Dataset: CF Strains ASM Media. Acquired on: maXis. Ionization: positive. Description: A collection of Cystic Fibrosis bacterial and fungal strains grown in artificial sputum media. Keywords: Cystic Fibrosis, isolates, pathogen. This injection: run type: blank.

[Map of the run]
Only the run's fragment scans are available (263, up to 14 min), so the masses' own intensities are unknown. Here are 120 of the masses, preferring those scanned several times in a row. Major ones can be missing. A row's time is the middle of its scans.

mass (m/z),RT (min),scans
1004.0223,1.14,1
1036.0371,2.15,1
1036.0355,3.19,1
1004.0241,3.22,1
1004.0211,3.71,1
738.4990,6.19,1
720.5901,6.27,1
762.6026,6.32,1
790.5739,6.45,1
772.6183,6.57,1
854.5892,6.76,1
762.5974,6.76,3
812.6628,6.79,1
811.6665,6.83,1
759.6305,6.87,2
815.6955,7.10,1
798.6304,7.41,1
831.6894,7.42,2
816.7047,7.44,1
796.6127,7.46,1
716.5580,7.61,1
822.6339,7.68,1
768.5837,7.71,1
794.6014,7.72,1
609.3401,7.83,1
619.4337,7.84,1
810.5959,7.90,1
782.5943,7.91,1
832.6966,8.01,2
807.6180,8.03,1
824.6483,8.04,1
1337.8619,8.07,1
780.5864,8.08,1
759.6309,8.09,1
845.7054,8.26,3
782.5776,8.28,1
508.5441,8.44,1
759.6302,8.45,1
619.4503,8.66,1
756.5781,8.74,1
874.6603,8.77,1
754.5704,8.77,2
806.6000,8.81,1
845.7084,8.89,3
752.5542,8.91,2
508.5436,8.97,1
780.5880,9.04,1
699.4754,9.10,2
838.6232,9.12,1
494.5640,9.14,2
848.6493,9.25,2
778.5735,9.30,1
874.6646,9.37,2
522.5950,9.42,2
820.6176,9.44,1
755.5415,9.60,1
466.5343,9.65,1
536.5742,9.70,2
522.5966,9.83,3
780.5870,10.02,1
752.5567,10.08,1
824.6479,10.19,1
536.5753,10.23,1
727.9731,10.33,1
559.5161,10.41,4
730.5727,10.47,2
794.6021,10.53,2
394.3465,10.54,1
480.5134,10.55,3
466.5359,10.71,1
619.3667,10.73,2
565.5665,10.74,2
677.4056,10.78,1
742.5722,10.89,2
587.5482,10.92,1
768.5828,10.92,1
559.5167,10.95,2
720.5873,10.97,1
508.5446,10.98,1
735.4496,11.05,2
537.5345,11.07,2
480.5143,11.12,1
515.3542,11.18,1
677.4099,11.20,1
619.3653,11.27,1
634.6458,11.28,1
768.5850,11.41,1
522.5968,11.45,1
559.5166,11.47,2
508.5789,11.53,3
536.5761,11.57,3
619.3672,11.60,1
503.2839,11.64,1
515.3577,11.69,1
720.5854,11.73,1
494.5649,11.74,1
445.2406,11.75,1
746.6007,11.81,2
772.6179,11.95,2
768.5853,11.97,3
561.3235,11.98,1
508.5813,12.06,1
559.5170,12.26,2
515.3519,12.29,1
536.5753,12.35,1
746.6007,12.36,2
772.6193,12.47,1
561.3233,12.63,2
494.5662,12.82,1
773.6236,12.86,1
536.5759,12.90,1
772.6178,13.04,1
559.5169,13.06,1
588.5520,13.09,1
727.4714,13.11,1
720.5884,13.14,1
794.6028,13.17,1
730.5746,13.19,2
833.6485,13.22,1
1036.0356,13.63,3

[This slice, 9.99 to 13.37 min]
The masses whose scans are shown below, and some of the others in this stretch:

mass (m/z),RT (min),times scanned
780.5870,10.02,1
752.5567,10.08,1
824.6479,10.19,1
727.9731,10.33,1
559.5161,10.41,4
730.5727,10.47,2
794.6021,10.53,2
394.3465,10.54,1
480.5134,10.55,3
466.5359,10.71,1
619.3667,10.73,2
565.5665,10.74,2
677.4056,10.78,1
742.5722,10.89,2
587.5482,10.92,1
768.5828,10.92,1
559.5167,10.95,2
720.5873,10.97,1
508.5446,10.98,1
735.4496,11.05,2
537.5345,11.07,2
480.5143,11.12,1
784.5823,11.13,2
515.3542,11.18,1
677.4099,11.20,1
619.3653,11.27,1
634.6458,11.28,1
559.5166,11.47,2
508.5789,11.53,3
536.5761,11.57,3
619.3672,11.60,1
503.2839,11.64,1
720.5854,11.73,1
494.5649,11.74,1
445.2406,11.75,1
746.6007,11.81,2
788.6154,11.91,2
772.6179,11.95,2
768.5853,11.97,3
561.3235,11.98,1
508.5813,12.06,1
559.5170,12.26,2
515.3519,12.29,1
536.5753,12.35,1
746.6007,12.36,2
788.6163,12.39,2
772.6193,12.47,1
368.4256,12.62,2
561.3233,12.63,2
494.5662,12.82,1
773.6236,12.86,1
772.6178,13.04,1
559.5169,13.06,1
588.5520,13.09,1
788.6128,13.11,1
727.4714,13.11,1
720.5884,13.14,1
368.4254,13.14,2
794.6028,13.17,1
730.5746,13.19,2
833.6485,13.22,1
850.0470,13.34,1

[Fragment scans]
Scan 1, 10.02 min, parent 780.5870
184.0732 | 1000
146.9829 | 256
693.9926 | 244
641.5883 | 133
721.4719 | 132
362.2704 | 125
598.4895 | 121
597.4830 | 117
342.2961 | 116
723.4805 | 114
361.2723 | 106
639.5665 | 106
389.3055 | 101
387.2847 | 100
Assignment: Ion formula probably C45H83NO7P+. Confidence 0.57.
Assigned peaks: 146.9829 C4H4O4P+ | 361.2723 C23H37O3+ | 362.2704 C22H36NO3+ | 389.3055 C25H41O3+ | 641.5883 C43H77O3+

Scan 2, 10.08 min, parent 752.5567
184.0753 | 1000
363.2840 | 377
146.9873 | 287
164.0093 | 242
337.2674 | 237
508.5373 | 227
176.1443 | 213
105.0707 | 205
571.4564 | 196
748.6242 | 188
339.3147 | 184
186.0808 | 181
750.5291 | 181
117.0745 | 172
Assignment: Ion formula probably C43H79NO7P+. Confidence 0.64. Likely class: Glycerophospholipids.
Assigned peaks: 105.0707 C8H9+ | 176.1443 C12H18N+

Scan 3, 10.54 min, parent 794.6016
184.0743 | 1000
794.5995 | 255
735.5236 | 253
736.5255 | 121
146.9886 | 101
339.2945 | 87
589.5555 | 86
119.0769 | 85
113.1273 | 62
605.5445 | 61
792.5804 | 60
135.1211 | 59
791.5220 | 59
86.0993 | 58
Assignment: ether phosphatidylcholine; PC O-38:5; C46H84NO7P; [M+H]+. Only the total of carbons and double bonds is known.
Assigned peaks: 589.5555 C39H73O3+ | 794.5995 C46H85NO7P+ (precursor)

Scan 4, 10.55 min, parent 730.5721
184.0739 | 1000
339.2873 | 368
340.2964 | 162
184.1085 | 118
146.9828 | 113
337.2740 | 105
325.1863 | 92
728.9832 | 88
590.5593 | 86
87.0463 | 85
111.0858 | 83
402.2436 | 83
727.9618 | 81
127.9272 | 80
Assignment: Ion formula probably C41H81NO7P+.
Assigned peaks: 184.1085 C6H19NO3P+ | 337.2740 C21H37O3+ | 339.2873 C21H39O3+ | 402.2436 C20H37NO5P+ | 590.5593 C35H77NO3P+

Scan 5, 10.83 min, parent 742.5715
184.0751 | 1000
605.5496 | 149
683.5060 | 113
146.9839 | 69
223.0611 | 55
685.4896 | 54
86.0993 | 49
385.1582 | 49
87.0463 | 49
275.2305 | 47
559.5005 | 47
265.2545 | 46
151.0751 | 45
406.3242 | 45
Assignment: Likely formula C42H80NO7P ([M+H]+, ion C42H81NO7P+). Confidence 0.81. Likely class: Glycerophospholipids.
Assigned peaks: 146.9839 C4H4O4P+ | 151.0751 C9H11O2+ | 265.2545 C18H33O+ | 605.5496 C39H73O4+ | 683.5060 C39H72O7P+

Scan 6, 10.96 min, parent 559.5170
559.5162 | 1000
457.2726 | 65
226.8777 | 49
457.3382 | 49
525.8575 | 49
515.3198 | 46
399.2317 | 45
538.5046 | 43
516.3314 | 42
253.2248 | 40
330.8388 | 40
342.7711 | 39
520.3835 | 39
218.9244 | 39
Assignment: Ion formula probably C34H68N2NaO2+. Another ion of the same compound would help confirm this.

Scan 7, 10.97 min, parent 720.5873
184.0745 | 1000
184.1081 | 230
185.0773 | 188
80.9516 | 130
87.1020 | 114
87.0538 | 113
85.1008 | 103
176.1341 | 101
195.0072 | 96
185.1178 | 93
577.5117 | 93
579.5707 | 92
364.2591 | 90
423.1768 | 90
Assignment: Ion formula probably C40H83NO7P+. Confidence 0.57.
Assigned peaks: 85.1008 C6H13+ | 185.1178 C10H17O3+ | 364.2591 C18H39NO4P+ | 579.5707 C38H75O3+

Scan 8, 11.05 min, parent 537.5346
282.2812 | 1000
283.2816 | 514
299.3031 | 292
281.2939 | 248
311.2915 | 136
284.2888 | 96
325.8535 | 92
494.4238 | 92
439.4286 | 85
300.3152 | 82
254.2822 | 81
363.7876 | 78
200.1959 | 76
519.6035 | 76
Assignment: Ion formula probably C34H69N2O2+. Confidence 0.54.
Possible structures for C34H68N2O2 [M+H]+ (probability): 29% N-[2-(hexadecanoylamino)ethyl]hexadecanamide, CCCCCCCCCCCCCCCC(=O)NCCNC(=O)CCCCCCCCCCCCCCC | 71% not listed
Assigned peaks: 254.2822 C17H36N+ | 281.2939 C18H37N2+ | 282.2812 C18H36NO+ | 439.4286 C27H55N2O2+

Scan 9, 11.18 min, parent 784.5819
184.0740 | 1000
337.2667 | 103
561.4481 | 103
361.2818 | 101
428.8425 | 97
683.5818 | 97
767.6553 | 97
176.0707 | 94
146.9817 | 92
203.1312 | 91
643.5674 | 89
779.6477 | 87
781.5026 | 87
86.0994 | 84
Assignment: Ion formula probably C44H83NO8P+. Confidence 0.74. Likely class: Glycerophospholipids.
Assigned peaks: 176.0707 C10H10NO2+ | 643.5674 C42H75O4+

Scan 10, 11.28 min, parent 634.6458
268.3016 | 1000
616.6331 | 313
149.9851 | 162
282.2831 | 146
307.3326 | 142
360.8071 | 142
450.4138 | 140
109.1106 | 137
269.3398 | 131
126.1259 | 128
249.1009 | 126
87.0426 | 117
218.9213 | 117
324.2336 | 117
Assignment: Losses from the precursor: H2O to 616.6331.

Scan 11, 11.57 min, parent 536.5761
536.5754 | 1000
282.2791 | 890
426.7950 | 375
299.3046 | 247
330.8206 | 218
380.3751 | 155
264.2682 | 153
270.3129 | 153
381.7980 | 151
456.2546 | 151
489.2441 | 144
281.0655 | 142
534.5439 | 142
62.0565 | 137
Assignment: Ion formula probably C36H74NO+. Much of the strong signal is not assigned to this ion.

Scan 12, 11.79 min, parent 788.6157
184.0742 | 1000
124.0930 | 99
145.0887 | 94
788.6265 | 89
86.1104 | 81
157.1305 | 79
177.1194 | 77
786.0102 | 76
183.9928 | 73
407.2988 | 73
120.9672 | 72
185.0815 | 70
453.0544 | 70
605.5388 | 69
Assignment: PC 36:1, C44H86NO8P, [M+H]+; phosphatidylcholine by its class-specific fragments.
Assigned peaks: 185.0815 C9H13O4+

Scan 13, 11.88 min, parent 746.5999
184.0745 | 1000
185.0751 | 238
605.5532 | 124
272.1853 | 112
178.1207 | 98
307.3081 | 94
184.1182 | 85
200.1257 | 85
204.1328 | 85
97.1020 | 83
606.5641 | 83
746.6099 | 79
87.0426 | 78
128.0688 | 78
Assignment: Low-mass fragments fit 97.1020 C7H13+.

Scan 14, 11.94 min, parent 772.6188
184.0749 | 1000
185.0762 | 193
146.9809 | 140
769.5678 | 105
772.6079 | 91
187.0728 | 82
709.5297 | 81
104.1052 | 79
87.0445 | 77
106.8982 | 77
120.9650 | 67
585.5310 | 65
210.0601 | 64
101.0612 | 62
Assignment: Probably PC O-36:2, C44H86NO7P, as [M+H]+. Confidence 0.74.
Assigned peaks: 87.0445 C4H7O2+ | 187.0728 C5H16O5P+

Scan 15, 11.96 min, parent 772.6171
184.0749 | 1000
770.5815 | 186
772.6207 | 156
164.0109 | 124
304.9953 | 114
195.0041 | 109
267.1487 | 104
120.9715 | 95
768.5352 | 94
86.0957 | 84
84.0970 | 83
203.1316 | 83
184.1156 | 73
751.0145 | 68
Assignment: A weak lead: PC O-36:2, C44H86NO7P, [M+H]+. Confidence 0.57.
Assigned peaks: 86.0957 C5H12N+ | 164.0109 C4H7NO4P+ | 195.0041 C5H8O6P+ | 772.6207 C44H87NO7P+ (precursor)

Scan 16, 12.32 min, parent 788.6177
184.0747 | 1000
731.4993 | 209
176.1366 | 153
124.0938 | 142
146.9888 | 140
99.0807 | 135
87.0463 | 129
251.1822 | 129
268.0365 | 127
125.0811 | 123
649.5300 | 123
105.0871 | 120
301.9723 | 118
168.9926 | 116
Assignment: Lipid: PC 36:1 (C44H86NO8P, [M+H]+). Sum composition; the individual chains are not resolved.
Assigned peaks: 99.0807 C6H11O+

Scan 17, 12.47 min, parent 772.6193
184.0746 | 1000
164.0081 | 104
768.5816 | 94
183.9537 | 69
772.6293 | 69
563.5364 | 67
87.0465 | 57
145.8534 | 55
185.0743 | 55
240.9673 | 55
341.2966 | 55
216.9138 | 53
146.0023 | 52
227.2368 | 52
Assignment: Lipid: PC O-36:2 (C44H86NO7P, [M+H]+).
Assigned peaks: 227.2368 C15H31O+ | 772.6293 C44H87NO7P+ (precursor)

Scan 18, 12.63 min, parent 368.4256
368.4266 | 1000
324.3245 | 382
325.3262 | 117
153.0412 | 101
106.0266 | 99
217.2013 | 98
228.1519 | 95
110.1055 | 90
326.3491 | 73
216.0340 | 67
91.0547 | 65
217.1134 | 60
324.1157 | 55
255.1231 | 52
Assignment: Ion formula probably C25H54N+. A better scan would help confirm this.

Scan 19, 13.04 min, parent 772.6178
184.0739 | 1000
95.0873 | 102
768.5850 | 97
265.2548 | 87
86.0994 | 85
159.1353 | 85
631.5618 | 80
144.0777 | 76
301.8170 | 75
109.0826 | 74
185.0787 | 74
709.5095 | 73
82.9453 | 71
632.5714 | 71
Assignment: Lipid: PC O-36:2 (C44H86NO7P, [M+H]+).
Assigned peaks: 265.2548 C18H33O+ | 632.5714 C37H79NO4P+

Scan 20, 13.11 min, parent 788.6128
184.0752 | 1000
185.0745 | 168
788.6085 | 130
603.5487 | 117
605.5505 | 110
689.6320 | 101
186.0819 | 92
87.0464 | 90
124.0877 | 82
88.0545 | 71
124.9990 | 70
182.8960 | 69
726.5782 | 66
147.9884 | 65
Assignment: [M+H]+ of PC 36:1, C44H86NO8P (rule-based lipid annotation).
Assigned peaks: 124.9990 C2H6O4P+ | 605.5505 C39H73O4+ | 726.5782 C42H81NO6P+

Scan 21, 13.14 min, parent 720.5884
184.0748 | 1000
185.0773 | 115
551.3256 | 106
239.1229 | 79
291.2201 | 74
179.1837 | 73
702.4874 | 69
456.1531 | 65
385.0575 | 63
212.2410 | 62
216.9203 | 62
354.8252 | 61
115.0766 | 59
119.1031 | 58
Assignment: [M+H]+ of PC O-32:0, C40H82NO7P (rule-based lipid annotation).
Assigned peaks: 115.0766 C6H11O2+

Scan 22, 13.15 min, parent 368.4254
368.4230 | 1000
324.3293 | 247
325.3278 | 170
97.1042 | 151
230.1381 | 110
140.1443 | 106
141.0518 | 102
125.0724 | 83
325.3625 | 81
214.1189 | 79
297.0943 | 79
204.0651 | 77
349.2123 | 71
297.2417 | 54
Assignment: Ion formula probably C25H54N+. A better scan would help confirm this.

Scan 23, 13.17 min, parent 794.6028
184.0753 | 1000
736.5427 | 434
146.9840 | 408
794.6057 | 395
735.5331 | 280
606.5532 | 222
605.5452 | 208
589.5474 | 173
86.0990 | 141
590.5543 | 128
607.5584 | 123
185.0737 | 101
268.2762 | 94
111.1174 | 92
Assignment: Losses from the precursor: C3H9N to 735.5331. Low-mass fragments fit 111.1174 C8H15+.

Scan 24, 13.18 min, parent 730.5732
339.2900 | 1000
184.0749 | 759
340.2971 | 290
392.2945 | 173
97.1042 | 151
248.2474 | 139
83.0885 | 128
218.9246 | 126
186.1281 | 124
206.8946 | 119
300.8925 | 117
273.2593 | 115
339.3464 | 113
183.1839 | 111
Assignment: Ion formula probably C41H81NO7P+. Confidence 0.83. Likely class: Glycerophospholipids.
Assigned peaks: 186.1281 C13H16N+ | 273.2593 C20H33+ | 339.2900 C21H39O3+

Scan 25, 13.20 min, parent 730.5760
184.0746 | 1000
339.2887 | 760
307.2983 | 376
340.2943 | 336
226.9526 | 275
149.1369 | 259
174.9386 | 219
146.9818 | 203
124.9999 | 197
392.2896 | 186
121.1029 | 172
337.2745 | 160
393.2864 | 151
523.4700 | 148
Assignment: Ion formula probably C41H81NO7P+.

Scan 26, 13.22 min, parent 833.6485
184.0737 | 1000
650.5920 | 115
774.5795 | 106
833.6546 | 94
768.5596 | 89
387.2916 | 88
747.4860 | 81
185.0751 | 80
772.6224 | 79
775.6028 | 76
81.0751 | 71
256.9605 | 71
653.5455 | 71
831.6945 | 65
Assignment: Losses from the precursor: C3H9N to 774.5795.

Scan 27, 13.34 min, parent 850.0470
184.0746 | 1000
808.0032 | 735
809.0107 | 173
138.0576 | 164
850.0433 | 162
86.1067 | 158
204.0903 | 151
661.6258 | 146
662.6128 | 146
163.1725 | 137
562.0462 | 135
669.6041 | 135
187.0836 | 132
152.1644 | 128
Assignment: Losses from the precursor: C3H6 to 808.0032.

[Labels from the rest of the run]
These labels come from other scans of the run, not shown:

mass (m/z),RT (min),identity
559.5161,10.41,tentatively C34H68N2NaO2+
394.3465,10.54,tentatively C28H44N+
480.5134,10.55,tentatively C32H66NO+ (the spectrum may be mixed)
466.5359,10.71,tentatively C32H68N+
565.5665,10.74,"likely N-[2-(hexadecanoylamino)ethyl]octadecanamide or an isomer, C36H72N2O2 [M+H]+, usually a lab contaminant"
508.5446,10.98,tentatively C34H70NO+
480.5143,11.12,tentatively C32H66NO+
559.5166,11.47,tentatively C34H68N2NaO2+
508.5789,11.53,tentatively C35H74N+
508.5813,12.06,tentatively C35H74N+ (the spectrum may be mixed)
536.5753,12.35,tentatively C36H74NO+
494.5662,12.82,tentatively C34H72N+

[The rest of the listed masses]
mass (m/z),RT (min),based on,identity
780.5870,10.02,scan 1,tentatively C45H83NO7P+
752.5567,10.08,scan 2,tentatively C43H79NO7P+
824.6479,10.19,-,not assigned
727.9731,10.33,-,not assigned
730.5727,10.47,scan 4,tentatively C41H81NO7P+
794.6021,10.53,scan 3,"PC O-38:5, C46H84NO7P [M+H]+"
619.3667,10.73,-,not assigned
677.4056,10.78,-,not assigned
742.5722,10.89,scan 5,probably C42H80NO7P [M+H]+
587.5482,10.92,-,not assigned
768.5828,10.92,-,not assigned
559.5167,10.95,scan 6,tentatively C34H68N2NaO2+
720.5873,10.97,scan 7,tentatively C40H83NO7P+
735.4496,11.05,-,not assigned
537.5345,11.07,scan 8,tentatively C34H69N2O2+
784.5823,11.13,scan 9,tentatively C44H83NO8P+
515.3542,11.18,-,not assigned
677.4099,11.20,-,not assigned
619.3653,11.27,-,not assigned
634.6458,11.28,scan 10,not assigned
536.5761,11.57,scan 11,tentatively C36H74NO+ (the spectrum may be mixed)
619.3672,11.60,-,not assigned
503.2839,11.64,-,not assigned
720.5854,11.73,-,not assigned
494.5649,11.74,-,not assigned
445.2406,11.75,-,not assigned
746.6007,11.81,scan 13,not assigned
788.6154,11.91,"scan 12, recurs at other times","PC 36:1, C44H86NO8P [M+H]+ (perhaps background, or a peak's tail)"
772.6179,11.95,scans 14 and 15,"likely PC O-36:2, C44H86NO7P [M+H]+"
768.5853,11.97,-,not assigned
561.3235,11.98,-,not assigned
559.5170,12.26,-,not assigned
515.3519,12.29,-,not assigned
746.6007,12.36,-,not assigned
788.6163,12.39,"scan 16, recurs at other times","PC 36:1, C44H86NO8P [M+H]+ (perhaps background, or a peak's tail)"
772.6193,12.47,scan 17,"PC O-36:2, C44H86NO7P [M+H]+"
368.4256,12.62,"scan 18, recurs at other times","tentatively C25H54N+ (perhaps background, or a peak's tail)"
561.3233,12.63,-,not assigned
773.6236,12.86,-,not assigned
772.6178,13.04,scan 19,"PC O-36:2, C44H86NO7P [M+H]+"
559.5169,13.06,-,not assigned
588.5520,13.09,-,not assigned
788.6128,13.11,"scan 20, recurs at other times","PC 36:1, C44H86NO8P [M+H]+ (perhaps background, or a peak's tail)"
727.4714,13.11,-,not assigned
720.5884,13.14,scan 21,"PC O-32:0, C40H82NO7P [M+H]+"
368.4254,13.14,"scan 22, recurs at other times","tentatively C25H54N+ (perhaps background, or a peak's tail)"
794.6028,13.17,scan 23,not assigned
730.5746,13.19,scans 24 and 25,tentatively C41H81NO7P+
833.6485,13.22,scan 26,not assigned
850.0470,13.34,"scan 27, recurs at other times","not assigned (perhaps background, or a peak's tail)"